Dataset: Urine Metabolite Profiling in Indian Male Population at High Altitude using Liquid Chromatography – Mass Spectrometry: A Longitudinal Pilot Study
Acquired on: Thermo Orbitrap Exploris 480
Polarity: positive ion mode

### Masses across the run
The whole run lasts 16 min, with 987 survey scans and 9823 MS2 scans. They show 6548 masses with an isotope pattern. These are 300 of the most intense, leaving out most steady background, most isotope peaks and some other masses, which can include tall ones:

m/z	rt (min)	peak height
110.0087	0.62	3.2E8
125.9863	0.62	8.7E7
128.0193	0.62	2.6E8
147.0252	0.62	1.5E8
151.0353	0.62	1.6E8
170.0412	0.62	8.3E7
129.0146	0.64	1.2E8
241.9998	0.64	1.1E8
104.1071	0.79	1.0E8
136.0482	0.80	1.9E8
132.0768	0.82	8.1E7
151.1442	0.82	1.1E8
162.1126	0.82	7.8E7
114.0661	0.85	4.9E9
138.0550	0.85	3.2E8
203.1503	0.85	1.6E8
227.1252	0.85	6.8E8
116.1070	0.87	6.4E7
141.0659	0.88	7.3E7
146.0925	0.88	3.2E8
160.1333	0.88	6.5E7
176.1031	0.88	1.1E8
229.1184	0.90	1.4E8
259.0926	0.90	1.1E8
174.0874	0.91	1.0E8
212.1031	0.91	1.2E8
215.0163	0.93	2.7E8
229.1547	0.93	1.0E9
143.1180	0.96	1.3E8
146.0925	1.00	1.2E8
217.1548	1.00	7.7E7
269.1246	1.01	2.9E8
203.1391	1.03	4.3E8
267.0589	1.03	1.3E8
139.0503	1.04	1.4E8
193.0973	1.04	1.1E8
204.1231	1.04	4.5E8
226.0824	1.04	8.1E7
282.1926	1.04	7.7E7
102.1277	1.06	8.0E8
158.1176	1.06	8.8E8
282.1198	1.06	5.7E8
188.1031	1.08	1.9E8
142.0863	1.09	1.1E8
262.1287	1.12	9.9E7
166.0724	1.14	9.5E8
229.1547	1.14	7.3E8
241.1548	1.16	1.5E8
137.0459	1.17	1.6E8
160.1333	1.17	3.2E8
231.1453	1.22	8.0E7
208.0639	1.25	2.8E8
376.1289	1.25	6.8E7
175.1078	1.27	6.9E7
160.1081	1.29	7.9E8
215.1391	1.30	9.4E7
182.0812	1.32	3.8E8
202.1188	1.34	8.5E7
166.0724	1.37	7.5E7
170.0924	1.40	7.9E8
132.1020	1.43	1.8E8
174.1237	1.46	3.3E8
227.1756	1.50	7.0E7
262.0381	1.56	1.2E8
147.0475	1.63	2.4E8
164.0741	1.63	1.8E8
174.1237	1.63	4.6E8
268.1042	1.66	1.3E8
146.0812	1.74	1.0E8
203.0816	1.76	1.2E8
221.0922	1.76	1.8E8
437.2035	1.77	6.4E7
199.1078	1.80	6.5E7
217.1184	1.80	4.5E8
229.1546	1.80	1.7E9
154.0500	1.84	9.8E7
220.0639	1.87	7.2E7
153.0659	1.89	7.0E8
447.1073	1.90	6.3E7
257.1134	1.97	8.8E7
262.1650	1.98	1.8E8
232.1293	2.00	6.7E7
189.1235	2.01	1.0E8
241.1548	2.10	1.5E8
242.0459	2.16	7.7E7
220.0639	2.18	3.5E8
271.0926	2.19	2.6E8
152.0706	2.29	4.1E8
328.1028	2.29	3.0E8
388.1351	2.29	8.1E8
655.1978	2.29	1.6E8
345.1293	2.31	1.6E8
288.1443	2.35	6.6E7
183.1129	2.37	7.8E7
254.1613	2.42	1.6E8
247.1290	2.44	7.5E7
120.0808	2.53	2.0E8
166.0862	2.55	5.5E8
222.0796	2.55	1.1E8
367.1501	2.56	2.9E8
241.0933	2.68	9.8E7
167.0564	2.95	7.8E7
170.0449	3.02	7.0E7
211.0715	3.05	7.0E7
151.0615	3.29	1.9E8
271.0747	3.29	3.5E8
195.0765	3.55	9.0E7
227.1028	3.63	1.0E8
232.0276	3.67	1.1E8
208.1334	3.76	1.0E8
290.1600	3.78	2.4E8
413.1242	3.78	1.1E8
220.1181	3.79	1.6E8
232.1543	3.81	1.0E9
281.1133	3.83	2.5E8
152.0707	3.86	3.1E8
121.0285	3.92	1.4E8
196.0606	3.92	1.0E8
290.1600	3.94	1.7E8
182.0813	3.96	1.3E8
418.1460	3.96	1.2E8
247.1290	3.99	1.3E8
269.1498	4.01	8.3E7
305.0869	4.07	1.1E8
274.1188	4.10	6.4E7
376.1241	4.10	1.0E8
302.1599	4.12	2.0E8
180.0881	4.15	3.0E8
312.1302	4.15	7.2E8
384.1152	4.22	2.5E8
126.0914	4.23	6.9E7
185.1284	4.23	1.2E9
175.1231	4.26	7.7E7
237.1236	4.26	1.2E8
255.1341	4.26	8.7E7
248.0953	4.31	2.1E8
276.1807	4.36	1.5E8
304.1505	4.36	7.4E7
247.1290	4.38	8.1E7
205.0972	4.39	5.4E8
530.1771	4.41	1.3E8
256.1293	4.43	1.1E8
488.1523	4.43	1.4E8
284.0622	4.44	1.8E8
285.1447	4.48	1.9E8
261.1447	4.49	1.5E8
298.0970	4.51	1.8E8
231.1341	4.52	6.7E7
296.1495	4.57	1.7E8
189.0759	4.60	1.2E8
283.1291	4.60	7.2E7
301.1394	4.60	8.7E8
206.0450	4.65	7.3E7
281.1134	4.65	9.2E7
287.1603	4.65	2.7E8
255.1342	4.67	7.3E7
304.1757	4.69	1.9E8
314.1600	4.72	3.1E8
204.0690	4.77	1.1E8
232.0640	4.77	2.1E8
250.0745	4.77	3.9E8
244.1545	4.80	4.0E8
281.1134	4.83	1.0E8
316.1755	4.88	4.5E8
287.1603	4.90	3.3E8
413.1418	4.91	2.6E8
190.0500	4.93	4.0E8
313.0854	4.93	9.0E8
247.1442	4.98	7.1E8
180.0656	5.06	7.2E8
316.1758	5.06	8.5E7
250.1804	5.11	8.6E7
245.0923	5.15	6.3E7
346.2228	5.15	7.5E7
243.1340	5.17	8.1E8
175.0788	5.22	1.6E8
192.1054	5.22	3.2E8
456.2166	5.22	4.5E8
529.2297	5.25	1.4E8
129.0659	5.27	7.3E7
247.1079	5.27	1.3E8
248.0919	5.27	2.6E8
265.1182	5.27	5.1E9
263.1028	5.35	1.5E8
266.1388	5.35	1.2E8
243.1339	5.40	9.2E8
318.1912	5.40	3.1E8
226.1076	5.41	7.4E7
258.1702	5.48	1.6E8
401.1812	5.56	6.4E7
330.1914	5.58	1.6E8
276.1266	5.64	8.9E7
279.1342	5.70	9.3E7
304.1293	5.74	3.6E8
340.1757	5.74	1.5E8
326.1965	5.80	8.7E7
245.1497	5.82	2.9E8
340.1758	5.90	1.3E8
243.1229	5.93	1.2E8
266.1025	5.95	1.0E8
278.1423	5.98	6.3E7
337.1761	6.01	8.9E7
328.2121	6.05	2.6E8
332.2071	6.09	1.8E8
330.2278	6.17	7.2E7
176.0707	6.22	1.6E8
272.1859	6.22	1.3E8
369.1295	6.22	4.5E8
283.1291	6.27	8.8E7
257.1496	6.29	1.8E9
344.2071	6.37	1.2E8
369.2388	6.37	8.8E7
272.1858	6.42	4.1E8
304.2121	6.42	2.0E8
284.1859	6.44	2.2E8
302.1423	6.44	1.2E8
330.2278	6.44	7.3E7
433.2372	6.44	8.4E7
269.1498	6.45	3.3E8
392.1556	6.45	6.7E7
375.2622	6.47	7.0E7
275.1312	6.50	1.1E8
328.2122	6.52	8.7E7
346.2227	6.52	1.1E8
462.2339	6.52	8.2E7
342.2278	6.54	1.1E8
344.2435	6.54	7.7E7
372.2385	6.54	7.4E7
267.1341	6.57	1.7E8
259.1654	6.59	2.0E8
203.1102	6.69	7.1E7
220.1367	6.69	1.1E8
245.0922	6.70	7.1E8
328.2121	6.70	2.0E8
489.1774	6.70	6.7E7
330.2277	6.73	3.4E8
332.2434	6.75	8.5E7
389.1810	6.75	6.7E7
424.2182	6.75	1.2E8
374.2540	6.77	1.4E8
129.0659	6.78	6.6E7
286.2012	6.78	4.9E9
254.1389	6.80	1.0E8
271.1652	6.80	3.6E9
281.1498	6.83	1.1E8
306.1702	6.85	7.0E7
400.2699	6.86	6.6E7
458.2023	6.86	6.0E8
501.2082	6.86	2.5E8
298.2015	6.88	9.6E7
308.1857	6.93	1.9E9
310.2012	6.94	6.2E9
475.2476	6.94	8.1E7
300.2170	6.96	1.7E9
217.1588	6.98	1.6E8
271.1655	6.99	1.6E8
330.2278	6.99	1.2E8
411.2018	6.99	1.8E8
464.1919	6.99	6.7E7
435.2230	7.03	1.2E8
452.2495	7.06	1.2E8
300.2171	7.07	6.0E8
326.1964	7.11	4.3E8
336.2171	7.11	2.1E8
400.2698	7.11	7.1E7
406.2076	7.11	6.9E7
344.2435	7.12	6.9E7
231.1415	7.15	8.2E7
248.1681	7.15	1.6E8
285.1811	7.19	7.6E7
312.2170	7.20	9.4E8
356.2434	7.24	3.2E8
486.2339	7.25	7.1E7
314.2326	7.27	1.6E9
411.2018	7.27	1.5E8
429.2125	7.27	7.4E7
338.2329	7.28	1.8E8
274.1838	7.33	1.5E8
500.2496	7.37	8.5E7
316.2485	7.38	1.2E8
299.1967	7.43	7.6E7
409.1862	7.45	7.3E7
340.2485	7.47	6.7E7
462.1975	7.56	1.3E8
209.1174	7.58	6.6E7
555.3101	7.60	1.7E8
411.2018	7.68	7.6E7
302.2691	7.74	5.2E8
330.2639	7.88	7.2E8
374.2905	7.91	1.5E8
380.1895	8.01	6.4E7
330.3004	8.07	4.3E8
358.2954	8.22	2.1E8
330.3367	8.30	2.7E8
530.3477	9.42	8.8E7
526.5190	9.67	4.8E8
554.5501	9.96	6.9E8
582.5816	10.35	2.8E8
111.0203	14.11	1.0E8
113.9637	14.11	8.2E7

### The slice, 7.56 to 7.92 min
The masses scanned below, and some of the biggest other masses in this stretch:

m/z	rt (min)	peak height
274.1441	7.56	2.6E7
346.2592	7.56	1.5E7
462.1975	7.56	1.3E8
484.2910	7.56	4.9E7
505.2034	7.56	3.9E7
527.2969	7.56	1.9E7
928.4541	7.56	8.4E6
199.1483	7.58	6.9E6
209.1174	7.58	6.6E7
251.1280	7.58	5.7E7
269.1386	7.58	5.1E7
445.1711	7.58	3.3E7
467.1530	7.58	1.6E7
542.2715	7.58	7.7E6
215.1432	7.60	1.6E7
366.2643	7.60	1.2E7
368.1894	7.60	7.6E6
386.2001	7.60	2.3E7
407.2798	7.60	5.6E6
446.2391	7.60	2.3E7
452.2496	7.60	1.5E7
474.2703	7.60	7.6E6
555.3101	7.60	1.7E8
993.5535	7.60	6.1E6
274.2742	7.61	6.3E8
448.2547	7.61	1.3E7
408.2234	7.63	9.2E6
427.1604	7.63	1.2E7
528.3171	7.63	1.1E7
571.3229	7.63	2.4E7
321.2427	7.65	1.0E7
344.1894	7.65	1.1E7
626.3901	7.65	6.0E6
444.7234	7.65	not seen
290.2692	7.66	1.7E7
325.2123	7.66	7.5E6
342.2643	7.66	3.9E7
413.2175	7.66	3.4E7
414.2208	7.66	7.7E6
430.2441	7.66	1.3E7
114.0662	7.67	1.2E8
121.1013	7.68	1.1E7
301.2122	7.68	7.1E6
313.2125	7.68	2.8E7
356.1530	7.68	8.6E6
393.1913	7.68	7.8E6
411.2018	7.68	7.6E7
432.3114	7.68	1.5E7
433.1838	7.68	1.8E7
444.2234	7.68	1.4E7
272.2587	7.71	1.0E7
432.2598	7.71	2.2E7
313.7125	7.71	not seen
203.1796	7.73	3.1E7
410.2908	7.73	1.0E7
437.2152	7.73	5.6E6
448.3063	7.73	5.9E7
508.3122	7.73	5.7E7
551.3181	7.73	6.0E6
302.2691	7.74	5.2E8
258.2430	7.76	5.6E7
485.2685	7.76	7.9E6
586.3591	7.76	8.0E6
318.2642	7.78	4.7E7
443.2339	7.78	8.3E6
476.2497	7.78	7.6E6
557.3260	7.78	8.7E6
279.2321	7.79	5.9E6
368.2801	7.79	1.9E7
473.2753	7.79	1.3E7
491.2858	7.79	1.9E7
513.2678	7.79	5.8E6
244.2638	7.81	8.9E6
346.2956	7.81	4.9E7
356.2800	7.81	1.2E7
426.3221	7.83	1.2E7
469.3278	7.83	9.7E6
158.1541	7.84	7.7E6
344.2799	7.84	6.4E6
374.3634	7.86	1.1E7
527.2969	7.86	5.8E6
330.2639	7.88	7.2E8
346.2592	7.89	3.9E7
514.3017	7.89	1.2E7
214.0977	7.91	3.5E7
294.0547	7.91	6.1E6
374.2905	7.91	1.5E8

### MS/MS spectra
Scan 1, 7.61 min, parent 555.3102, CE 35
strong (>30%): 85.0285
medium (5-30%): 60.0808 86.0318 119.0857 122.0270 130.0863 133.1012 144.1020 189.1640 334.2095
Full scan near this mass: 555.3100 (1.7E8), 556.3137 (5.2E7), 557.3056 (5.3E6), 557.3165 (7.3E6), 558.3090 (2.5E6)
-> Low-mass fragments fit 144.1020 C7H14NO2+, 130.0863 C6H12NO2+, 119.0857 C9H11+, 85.0285 C4H5O2+, 60.0808 C3H10N+. Commonly read as 85.0285 (the acylcarnitine marker), though other structures fit. Tentative formulas, best first: C28H47N2O7S+ 0.78. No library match.

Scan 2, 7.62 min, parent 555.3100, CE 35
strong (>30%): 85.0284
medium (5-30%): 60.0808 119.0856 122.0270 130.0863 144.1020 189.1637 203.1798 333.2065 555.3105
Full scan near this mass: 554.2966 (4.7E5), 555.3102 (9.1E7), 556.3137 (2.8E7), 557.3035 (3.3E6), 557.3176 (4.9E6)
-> Tentative formulas, best first: C28H47N2O7S+ 0.83. Assuming C28H47N2O7S+: fragments: 130.0863 C6H12NO2+, 85.0284 C4H5O2+, 60.0808 C3H10N+. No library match.

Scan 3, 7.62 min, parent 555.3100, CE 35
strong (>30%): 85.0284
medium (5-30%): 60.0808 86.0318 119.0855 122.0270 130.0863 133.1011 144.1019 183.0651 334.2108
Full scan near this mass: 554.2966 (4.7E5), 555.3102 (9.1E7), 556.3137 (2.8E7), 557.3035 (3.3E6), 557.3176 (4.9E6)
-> Tentative formulas, best first: C28H47N2O7S+ 0.71. Assuming C28H47N2O7S+: assigned ions: 130.0863 C6H12NO2+, 85.0284 C4H5O2+. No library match.

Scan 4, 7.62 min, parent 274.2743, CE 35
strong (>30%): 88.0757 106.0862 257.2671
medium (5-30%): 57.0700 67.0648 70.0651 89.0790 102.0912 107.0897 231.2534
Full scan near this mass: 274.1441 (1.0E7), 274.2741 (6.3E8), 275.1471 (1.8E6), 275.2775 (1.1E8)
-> The ion is C16H36NO2+.

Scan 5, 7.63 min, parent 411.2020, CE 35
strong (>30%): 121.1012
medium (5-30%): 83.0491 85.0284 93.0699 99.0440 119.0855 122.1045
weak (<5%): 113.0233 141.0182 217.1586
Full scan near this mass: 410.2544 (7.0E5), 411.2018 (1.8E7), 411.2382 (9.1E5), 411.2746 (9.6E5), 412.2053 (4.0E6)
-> Peaks explained: 121.1012 C9H13+, 119.0855 C9H11+, 85.0284 C4H5O2+, 83.0491 C5H7O+. Tentative composition C21H31O8+.

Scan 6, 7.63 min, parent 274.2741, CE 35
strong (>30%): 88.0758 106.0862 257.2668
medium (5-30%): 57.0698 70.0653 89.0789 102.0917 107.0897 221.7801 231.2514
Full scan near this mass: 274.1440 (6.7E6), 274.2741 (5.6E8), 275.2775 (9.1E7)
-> The ion is C16H36NO2+. Much of the strong signal is not assigned to this ion.

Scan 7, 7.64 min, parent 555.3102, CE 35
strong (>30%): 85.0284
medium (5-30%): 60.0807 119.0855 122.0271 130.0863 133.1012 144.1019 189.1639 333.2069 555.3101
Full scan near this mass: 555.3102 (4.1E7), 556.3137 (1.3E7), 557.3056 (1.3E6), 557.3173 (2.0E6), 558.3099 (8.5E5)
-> Tentative formulas, best first: C28H47N2O7S+ 0.83. Assuming C28H47N2O7S+: assigned ions: 144.1019 C7H14NO2+, 130.0863 C6H12NO2+, 85.0284 C4H5O2+, 60.0807 C3H10N+. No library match.

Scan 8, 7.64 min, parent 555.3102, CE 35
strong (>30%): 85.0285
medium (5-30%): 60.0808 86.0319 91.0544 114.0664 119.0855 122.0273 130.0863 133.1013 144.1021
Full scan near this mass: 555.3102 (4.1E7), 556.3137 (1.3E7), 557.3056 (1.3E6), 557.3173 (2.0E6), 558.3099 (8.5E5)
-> Low-mass fragments fit 144.1021 C7H14NO2+, 130.0863 C6H12NO2+, 119.0855 C9H11+, 85.0285 C4H5O2+, 60.0808 C3H10N+. Commonly read as 85.0285 (the acylcarnitine marker), though other structures fit. Tentative formulas, best first: C28H47N2O7S+ 0.42. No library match.

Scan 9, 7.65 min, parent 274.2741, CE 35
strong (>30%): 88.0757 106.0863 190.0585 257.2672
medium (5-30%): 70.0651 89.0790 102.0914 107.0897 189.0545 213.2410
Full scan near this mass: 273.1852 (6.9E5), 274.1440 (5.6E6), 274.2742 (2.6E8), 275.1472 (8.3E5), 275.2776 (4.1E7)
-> The ion is C16H36NO2+. Much of the strong signal is not assigned to this ion.

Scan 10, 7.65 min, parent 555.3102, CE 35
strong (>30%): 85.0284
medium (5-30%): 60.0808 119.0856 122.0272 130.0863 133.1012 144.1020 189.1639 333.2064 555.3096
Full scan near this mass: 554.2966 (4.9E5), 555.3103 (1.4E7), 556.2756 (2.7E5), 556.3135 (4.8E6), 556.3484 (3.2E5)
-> Low-mass fragments fit 144.1020 C7H14NO2+, 130.0863 C6H12NO2+, 119.0856 C9H11+, 85.0284 C4H5O2+, 60.0808 C3H10N+. Commonly read as 85.0284 (the acylcarnitine marker), though other structures fit. Tentative formulas, best first: C28H47N2O7S+ 0.73. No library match.

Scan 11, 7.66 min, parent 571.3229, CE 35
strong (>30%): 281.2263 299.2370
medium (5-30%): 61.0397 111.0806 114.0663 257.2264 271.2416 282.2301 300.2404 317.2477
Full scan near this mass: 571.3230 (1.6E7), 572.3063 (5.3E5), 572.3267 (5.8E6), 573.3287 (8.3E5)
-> Tentative formulas, best first: C28H47N2O10+ 0.56. The first would be C28H43NO10 as [M+NH4]+. Assuming C28H47N2O10+: peaks explained: 299.2370 C21H31O+, 281.2263 C21H29+. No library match.

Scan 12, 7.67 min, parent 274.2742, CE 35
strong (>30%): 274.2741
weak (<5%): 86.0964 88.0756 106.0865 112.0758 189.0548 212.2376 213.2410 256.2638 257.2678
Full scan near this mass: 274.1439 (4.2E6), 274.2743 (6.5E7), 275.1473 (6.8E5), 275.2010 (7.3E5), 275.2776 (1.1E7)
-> Precursor loses H2O to 256.2638. Peaks explained: 256.2638 C16H34NO+, 212.2376 C14H30N+, 106.0865 C4H12NO2+, 88.0756 C4H10NO+, 86.0964 C5H12N+. The ion is C16H36NO2+.

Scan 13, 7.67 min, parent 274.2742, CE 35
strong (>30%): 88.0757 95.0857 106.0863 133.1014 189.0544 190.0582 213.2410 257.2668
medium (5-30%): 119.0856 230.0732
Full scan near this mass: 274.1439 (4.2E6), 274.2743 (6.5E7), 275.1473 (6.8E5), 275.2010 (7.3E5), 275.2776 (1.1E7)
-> The ion is C16H36NO2+.

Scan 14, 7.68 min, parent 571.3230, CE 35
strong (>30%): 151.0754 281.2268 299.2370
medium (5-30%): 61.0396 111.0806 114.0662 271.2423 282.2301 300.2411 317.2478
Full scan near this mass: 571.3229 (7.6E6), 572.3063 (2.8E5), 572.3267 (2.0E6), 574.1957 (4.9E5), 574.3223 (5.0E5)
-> Low-mass fragments fit 151.0754 C9H11O2+, 114.0662 C4H8N3O+, 111.0806 C7H11O+. No formula scored well. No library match.

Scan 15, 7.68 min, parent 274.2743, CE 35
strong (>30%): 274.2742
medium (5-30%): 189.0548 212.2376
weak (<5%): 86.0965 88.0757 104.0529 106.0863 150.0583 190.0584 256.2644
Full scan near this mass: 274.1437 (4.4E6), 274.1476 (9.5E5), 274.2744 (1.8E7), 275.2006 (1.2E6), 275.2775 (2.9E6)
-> Precursor loses H2O to 256.2644. Assigned product ions: 256.2644 C16H34NO+, 212.2376 C14H30N+, 106.0863 C4H12NO2+. Likely formula C16H35NO2 ([M+H]+, ion C16H36NO2+).

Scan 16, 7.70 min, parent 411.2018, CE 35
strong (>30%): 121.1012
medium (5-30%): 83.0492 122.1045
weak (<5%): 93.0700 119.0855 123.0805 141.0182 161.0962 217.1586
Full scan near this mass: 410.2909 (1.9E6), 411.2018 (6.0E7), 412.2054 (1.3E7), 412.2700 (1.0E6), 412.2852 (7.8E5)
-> Assigned product ions: 121.1012 C9H13+, 119.0855 C9H11+, 83.0492 C5H7O+. Tentative composition C21H31O8+.

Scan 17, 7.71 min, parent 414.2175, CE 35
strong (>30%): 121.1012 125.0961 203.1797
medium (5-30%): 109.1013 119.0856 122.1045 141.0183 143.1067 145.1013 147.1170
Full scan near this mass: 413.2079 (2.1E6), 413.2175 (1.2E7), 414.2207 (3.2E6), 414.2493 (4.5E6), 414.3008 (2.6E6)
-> Low-mass fragments fit 147.1170 C11H15+, 145.1013 C11H13+, 125.0961 C8H13O+, 121.1012 C9H13+, 119.0856 C9H11+. Tentative formulas, best first: C17H38NO6P2+ 0.31; C26H28N3O2+ 0.30. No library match. The spectrum may be mixed.

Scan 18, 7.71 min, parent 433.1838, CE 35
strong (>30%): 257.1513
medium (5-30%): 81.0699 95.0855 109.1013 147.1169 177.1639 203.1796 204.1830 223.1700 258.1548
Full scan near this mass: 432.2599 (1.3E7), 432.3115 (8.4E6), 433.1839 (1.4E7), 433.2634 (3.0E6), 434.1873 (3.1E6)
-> Precursor loses C6H8O6 to 257.1513. Fragment formulas: 257.1513 C15H22NaO2+, 203.1796 C15H23+, 109.1013 C8H13+. Tentative composition C21H30NaO8+.

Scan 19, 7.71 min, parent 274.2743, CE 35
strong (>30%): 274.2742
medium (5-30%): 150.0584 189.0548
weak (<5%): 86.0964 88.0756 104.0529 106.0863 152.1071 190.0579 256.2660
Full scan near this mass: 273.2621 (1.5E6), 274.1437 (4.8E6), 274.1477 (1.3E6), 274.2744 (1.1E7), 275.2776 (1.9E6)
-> Fragment formulas: 106.0863 C4H12NO2+, 88.0756 C4H10NO+, 86.0964 C5H12N+. Likely formula C16H35NO2 ([M+H]+, ion C16H36NO2+).

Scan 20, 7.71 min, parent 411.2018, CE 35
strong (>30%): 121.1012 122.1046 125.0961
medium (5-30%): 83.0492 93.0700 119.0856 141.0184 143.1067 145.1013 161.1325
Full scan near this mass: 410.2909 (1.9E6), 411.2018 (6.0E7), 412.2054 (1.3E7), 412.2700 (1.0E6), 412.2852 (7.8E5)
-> Assigned product ions: 161.1325 C12H17+, 145.1013 C11H13+, 143.1067 C8H15O2+, 125.0961 C8H13O+, 121.1012 C9H13+, 119.0856 C9H11+. Tentative composition C21H31O8+.

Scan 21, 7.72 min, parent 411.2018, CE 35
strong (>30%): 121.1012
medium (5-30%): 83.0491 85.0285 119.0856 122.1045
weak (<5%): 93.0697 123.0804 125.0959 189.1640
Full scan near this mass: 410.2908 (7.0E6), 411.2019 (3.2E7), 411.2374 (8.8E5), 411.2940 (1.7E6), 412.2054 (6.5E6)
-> Peaks explained: 121.1012 C9H13+, 119.0856 C9H11+, 83.0491 C5H7O+. Tentative composition C21H31O8+.

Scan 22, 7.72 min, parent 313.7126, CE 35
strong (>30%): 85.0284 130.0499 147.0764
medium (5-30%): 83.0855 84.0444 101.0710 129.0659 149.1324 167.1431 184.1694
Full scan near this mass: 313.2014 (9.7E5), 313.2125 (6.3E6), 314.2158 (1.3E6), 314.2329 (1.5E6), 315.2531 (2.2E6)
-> Low-mass fragments fit 101.0710 C4H9N2O+, 85.0284 C4H5O2+, 84.0444 C4H6NO+, 83.0855 C6H11+. No formula scored well. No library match.

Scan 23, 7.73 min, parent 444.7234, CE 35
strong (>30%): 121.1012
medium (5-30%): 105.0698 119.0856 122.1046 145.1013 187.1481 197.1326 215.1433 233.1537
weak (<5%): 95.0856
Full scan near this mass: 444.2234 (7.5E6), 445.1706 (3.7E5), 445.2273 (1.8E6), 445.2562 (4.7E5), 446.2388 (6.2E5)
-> Low-mass fragments fit 145.1013 C11H13+, 121.1012 C9H13+, 119.0856 C9H11+, 105.0698 C8H9+. No formula scored well. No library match.

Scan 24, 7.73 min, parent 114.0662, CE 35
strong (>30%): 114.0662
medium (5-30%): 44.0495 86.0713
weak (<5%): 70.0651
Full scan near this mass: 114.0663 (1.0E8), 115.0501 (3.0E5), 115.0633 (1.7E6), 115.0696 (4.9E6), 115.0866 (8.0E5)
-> Precursor loses CO to 86.0713. Assigned product ions: 86.0713 C3H8N3+, 44.0495 C2H6N+. Likely formula C4H7N3O ([M+H]+, ion C4H8N3O+).
Possible structures for C4H7N3O [M+H]+ (probability): Creatinine, CN1CC(=O)NC1=N: 36%; none of these: 64%

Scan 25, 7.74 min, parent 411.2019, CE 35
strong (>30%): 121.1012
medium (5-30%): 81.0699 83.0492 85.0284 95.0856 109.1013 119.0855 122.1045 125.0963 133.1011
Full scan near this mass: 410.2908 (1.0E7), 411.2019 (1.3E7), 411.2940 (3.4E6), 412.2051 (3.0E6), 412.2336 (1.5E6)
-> Fragment formulas: 121.1012 C9H13+, 119.0855 C9H11+. Tentative composition C21H31O8+.

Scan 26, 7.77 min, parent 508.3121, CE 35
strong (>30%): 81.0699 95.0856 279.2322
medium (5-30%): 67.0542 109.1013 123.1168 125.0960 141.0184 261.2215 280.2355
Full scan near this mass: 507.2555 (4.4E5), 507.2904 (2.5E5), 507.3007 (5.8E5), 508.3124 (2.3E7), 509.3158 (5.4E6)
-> Peaks explained: 279.2322 C18H31O2+, 261.2215 C18H29O+, 95.0856 C7H11+, 81.0699 C6H9+. Likely formula C24H42O10 ([M+NH4]+, ion C24H46NO10+). Class: Fatty Acyls.
Possible structures for C24H42O10 [M+NH4]+ (probability): 12-Hydroxy-13-O-glucuronoside-octadec-9Z-enoate, CCCCCC(O)C(CC=CCCCCCCCC(=O)O)OC1OC(C(=O)O)C(O)C(O)C1O: 11%; 12-O-Glucuronoside-13-hydroxyoctadec-9Z-enoate, CCCCCC(OC1OC(C(=O)O)C(O)C(O)C1O)C(O)CC=CCCCCCCCC(=O)O: 11%; 9-Hydroxy-10-O-glucuronoside-12Z-octadecenoate, CCCCCC=CCC(OC1OC(C(=O)O)C(O)C(O)C1O)C(O)CCCCCCCC(=O)O: 6%; 10-Hydroxy-octadec-12Z-enoate-9-glucuronide, CCCCCC=CCC(O)C(CCCCCCCC(=O)O)OC1OC(C(=O)O)C(O)C(O)C1O: 4%; none of these: 68%

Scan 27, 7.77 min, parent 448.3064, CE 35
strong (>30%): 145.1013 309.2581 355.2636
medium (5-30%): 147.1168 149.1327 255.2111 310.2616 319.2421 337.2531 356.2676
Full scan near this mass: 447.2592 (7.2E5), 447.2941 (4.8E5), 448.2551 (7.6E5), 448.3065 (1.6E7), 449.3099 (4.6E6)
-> Assigned ions: 355.2636 C24H35O2+, 309.2581 C23H33+. The ion is C26H42NO5+. Class: Steroids and steroid derivatives.

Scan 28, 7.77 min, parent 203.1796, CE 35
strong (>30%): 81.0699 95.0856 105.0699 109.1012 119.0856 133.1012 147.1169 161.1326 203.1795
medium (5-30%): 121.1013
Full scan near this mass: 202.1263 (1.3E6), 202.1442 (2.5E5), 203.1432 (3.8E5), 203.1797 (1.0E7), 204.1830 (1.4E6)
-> The ion is C15H23+.

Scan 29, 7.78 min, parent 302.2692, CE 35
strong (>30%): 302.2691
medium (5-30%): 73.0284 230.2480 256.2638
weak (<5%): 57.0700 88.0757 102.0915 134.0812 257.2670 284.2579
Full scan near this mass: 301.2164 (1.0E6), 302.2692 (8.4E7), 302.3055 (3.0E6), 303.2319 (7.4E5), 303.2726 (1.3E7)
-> Fragments: 256.2638 C16H34NO+, 73.0284 C3H5O2+. Likely formula C17H35NO3 ([M+H]+, ion C17H36NO3+).

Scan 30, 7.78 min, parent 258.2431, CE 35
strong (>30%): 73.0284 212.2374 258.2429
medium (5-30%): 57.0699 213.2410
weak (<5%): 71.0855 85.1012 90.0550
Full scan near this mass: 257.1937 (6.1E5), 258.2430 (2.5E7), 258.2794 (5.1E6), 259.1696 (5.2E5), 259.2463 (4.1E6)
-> Fragment formulas: 212.2374 C14H30N+, 73.0284 C3H5O2+. Likely formula C15H31NO2 ([M+H]+, ion C15H32NO2+).

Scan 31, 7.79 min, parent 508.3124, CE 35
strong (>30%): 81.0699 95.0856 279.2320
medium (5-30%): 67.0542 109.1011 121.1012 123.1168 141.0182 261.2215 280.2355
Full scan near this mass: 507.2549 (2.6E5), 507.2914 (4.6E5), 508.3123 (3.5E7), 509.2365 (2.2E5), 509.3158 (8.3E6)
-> Assigned product ions: 279.2320 C18H31O2+, 261.2215 C18H29O+, 95.0856 C7H11+, 81.0699 C6H9+. Likely formula C24H42O10 ([M+NH4]+, ion C24H46NO10+). Class: Fatty Acyls.
Possible structures for C24H42O10 [M+NH4]+ (probability): 12-Hydroxy-13-O-glucuronoside-octadec-9Z-enoate, CCCCCC(O)C(CC=CCCCCCCCC(=O)O)OC1OC(C(=O)O)C(O)C(O)C1O: 11%; 12-O-Glucuronoside-13-hydroxyoctadec-9Z-enoate, CCCCCC(OC1OC(C(=O)O)C(O)C(O)C1O)C(O)CC=CCCCCCCCC(=O)O: 11%; 9-Hydroxy-10-O-glucuronoside-12Z-octadecenoate, CCCCCC=CCC(OC1OC(C(=O)O)C(O)C(O)C1O)C(O)CCCCCCCC(=O)O: 6%; 10-Hydroxy-octadec-12Z-enoate-9-glucuronide, CCCCCC=CCC(O)C(CCCCCCCC(=O)O)OC1OC(C(=O)O)C(O)C(O)C1O: 4%; none of these: 68%

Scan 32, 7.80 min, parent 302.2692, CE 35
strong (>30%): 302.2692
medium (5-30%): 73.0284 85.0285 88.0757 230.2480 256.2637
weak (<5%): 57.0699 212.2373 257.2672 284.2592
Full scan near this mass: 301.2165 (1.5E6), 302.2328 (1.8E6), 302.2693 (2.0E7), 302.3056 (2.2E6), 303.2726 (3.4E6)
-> Fragments: 256.2637 C16H34NO+, 73.0284 C3H5O2+. Likely formula C17H35NO3 ([M+H]+, ion C17H36NO3+).

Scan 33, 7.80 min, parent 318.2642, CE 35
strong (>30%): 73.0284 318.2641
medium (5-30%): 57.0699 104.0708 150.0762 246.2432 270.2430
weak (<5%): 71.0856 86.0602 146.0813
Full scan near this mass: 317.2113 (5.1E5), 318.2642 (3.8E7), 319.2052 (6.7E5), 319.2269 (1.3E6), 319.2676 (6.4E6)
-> Fragment formulas: 270.2430 C16H32NO2+, 246.2432 C14H32NO2+, 150.0762 C5H12NO4+, 73.0284 C3H5O2+. Tentative composition C17H36NO4+.

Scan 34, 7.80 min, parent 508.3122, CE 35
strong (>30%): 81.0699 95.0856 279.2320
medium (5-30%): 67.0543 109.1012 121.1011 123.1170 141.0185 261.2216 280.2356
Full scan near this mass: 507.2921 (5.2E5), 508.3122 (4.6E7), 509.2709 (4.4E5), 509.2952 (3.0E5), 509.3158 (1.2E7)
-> Fragments: 279.2320 C18H31O2+, 95.0856 C7H11+, 81.0699 C6H9+. Likely formula C24H42O10 ([M+NH4]+, ion C24H46NO10+). Class: Fatty Acyls.
Possible structures for C24H42O10 [M+NH4]+ (probability): 12-Hydroxy-13-O-glucuronoside-octadec-9Z-enoate, CCCCCC(O)C(CC=CCCCCCCCC(=O)O)OC1OC(C(=O)O)C(O)C(O)C1O: 11%; 12-O-Glucuronoside-13-hydroxyoctadec-9Z-enoate, CCCCCC(OC1OC(C(=O)O)C(O)C(O)C1O)C(O)CC=CCCCCCCCC(=O)O: 11%; 9-Hydroxy-10-O-glucuronoside-12Z-octadecenoate, CCCCCC=CCC(OC1OC(C(=O)O)C(O)C(O)C1O)C(O)CCCCCCCC(=O)O: 6%; 10-Hydroxy-octadec-12Z-enoate-9-glucuronide, CCCCCC=CCC(O)C(CCCCCCCC(=O)O)OC1OC(C(=O)O)C(O)C(O)C1O: 4%; none of these: 68%

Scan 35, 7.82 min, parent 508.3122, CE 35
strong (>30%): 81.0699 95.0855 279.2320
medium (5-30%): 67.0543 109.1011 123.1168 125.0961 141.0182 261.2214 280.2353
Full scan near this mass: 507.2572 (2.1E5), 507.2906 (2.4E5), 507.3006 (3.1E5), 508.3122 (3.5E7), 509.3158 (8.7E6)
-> Assigned product ions: 279.2320 C18H31O2+, 81.0699 C6H9+. Likely formula C24H42O10 ([M+NH4]+, ion C24H46NO10+). Class: Fatty Acyls.
Possible structures for C24H42O10 [M+NH4]+ (probability): 12-Hydroxy-13-O-glucuronoside-octadec-9Z-enoate, CCCCCC(O)C(CC=CCCCCCCCC(=O)O)OC1OC(C(=O)O)C(O)C(O)C1O: 11%; 12-O-Glucuronoside-13-hydroxyoctadec-9Z-enoate, CCCCCC(OC1OC(C(=O)O)C(O)C(O)C1O)C(O)CC=CCCCCCCCC(=O)O: 11%; 9-Hydroxy-10-O-glucuronoside-12Z-octadecenoate, CCCCCC=CCC(OC1OC(C(=O)O)C(O)C(O)C1O)C(O)CCCCCCCC(=O)O: 6%; 10-Hydroxy-octadec-12Z-enoate-9-glucuronide, CCCCCC=CCC(O)C(CCCCCCCC(=O)O)OC1OC(C(=O)O)C(O)C(O)C1O: 4%; none of these: 68%

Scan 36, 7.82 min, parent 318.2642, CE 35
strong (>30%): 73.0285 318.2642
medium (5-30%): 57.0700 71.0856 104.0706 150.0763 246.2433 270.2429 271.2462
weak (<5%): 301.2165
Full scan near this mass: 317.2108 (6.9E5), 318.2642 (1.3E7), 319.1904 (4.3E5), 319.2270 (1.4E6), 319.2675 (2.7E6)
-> Fragments: 270.2429 C16H32NO2+, 246.2433 C14H32NO2+, 150.0763 C5H12NO4+, 104.0706 C4H10NO2+, 73.0285 C3H5O2+, 57.0700 C4H9+. Tentative composition C17H36NO4+.

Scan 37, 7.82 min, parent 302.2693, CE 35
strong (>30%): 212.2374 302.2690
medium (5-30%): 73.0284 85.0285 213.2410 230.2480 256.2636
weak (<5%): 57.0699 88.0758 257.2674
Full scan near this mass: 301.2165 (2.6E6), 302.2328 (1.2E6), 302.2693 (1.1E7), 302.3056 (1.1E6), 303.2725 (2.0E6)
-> Peaks explained: 256.2636 C16H34NO+, 230.2480 C14H32NO+, 212.2374 C14H30N+, 88.0758 C4H10NO+, 85.0285 C4H5O2+, 73.0284 C3H5O2+. Likely formula C17H35NO3 ([M+H]+, ion C17H36NO3+).

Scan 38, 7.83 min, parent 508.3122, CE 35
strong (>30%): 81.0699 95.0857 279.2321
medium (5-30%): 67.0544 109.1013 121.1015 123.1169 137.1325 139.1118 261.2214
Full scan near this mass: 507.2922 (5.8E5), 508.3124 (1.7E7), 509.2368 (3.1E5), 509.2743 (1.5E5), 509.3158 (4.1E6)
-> Fragment formulas: 279.2321 C18H31O2+, 261.2214 C18H29O+, 95.0857 C7H11+, 81.0699 C6H9+. Likely formula C24H42O10 ([M+NH4]+, ion C24H46NO10+). Class: Fatty Acyls.
Possible structures for C24H42O10 [M+NH4]+ (probability): 12-Hydroxy-13-O-glucuronoside-octadec-9Z-enoate, CCCCCC(O)C(CC=CCCCCCCCC(=O)O)OC1OC(C(=O)O)C(O)C(O)C1O: 11%; 12-O-Glucuronoside-13-hydroxyoctadec-9Z-enoate, CCCCCC(OC1OC(C(=O)O)C(O)C(O)C1O)C(O)CC=CCCCCCCCC(=O)O: 11%; 9-Hydroxy-10-O-glucuronoside-12Z-octadecenoate, CCCCCC=CCC(OC1OC(C(=O)O)C(O)C(O)C1O)C(O)CCCCCCCC(=O)O: 6%; 10-Hydroxy-octadec-12Z-enoate-9-glucuronide, CCCCCC=CCC(O)C(CCCCCCCC(=O)O)OC1OC(C(=O)O)C(O)C(O)C1O: 4%; none of these: 68%

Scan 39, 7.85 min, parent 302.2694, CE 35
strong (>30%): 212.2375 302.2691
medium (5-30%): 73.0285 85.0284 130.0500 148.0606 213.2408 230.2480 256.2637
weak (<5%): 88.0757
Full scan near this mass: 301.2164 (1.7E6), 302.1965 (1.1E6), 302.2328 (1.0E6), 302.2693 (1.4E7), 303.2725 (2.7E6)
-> Peaks explained: 256.2637 C16H34NO+, 212.2375 C14H30N+. The ion is C17H36NO3+.

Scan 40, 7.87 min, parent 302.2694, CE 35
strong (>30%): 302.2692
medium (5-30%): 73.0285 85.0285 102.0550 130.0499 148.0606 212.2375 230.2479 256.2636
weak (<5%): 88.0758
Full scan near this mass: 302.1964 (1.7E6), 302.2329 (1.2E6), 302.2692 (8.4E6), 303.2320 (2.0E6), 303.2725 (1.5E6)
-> Assigned ions: 256.2636 C16H34NO+, 212.2375 C14H30N+, 85.0285 C4H5O2+, 73.0285 C3H5O2+. Likely formula C17H35NO3 ([M+H]+, ion C17H36NO3+).

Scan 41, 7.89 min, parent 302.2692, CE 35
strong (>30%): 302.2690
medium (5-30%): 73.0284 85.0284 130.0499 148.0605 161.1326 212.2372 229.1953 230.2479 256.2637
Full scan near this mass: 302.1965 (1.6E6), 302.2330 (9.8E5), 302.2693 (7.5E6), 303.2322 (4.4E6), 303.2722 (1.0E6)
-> Assigned ions: 256.2637 C16H34NO+, 230.2479 C14H32NO+, 212.2372 C14H30N+, 161.1326 C12H17+, 85.0284 C4H5O2+, 73.0284 C3H5O2+. Likely formula C17H35NO3 ([M+H]+, ion C17H36NO3+).

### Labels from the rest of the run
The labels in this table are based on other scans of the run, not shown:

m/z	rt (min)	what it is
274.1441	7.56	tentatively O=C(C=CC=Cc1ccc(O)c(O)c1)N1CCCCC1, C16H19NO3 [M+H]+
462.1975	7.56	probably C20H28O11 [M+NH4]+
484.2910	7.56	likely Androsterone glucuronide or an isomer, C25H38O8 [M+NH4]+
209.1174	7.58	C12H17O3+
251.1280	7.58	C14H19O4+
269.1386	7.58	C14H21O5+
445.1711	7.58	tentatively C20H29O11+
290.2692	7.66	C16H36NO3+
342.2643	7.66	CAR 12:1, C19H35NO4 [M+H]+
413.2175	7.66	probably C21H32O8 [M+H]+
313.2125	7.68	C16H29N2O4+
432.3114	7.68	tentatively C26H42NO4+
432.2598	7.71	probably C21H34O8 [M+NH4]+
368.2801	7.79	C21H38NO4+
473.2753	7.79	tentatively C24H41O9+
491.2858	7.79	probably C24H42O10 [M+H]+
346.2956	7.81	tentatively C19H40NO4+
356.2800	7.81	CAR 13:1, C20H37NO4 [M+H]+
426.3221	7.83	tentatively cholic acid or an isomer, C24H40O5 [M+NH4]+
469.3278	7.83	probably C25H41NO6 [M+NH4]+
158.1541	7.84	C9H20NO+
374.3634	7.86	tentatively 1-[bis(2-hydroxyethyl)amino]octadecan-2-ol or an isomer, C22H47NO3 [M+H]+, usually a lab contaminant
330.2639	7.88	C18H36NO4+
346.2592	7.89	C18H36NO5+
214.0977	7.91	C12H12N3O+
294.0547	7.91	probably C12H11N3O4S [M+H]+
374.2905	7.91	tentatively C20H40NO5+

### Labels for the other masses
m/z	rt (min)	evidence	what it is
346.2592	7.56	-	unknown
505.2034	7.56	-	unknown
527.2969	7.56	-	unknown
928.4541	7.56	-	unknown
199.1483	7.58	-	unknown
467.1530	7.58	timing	probably [M+Na]+ of the molecule that gives 462.1975 (C20H28O11)
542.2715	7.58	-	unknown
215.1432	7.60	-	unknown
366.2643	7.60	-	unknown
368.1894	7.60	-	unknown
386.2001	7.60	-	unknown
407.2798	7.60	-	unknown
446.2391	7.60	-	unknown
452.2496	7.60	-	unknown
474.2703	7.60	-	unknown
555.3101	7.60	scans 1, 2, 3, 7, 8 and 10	unknown
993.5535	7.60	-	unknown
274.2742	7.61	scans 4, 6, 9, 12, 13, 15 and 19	probably C16H35NO2 [M+H]+
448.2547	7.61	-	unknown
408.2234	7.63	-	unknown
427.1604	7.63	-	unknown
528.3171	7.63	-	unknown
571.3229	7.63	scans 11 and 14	unknown
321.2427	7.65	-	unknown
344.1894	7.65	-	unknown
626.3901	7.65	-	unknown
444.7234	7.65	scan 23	unknown
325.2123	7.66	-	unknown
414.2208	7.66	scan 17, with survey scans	probably an isotope peak of 413.2175
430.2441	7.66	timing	probably [M+NH4]+ of the molecule that gives 413.2175 (C21H32O8)
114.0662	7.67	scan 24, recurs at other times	probably C4H7N3O [M+H]+ (perhaps background, or a peak's tail)
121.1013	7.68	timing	probably an in-source fragment of the molecule that gives 411.2018 (tentatively C21H31O8+)
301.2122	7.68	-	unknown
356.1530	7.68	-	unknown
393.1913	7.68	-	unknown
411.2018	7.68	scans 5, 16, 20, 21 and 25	tentatively C21H31O8+
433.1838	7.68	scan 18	tentatively C21H30NaO8+
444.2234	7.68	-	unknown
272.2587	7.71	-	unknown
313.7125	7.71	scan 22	unknown
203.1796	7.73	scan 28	C15H23+
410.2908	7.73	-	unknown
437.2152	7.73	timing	probably [M+Na]+ of the molecule that gives 432.2598 (C21H34O8)
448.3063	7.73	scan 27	C26H42NO5+
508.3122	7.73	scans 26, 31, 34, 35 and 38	probably C24H42O10 [M+NH4]+
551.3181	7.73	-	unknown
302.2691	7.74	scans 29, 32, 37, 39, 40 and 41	probably C17H35NO3 [M+H]+
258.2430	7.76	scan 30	probably C15H31NO2 [M+H]+
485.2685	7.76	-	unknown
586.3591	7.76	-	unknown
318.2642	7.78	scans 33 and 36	tentatively C17H36NO4+
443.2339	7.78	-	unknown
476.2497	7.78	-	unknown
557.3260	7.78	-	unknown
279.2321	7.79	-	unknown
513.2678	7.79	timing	probably [M+Na]+ of the molecule that gives 491.2858 (C24H42O10)
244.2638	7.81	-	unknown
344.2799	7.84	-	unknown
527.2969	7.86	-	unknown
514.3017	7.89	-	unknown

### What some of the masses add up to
- At 7.56 min, 2 masses probably come from one molecule, C20H28O11: 462.1975 [M+NH4]+ and 467.1530 [M+Na]+.
- At 7.66 min, 2 masses probably come from one molecule, C21H32O8: 413.2175 [M+H]+ and 430.2441 [M+NH4]+.
- At 7.71 min, 2 masses probably come from one molecule, C21H34O8: 432.2598 [M+NH4]+ and 437.2152 [M+Na]+.
- At 7.79 min, 2 masses probably come from one molecule, C24H42O10: 491.2858 [M+H]+ and 513.2678 [M+Na]+.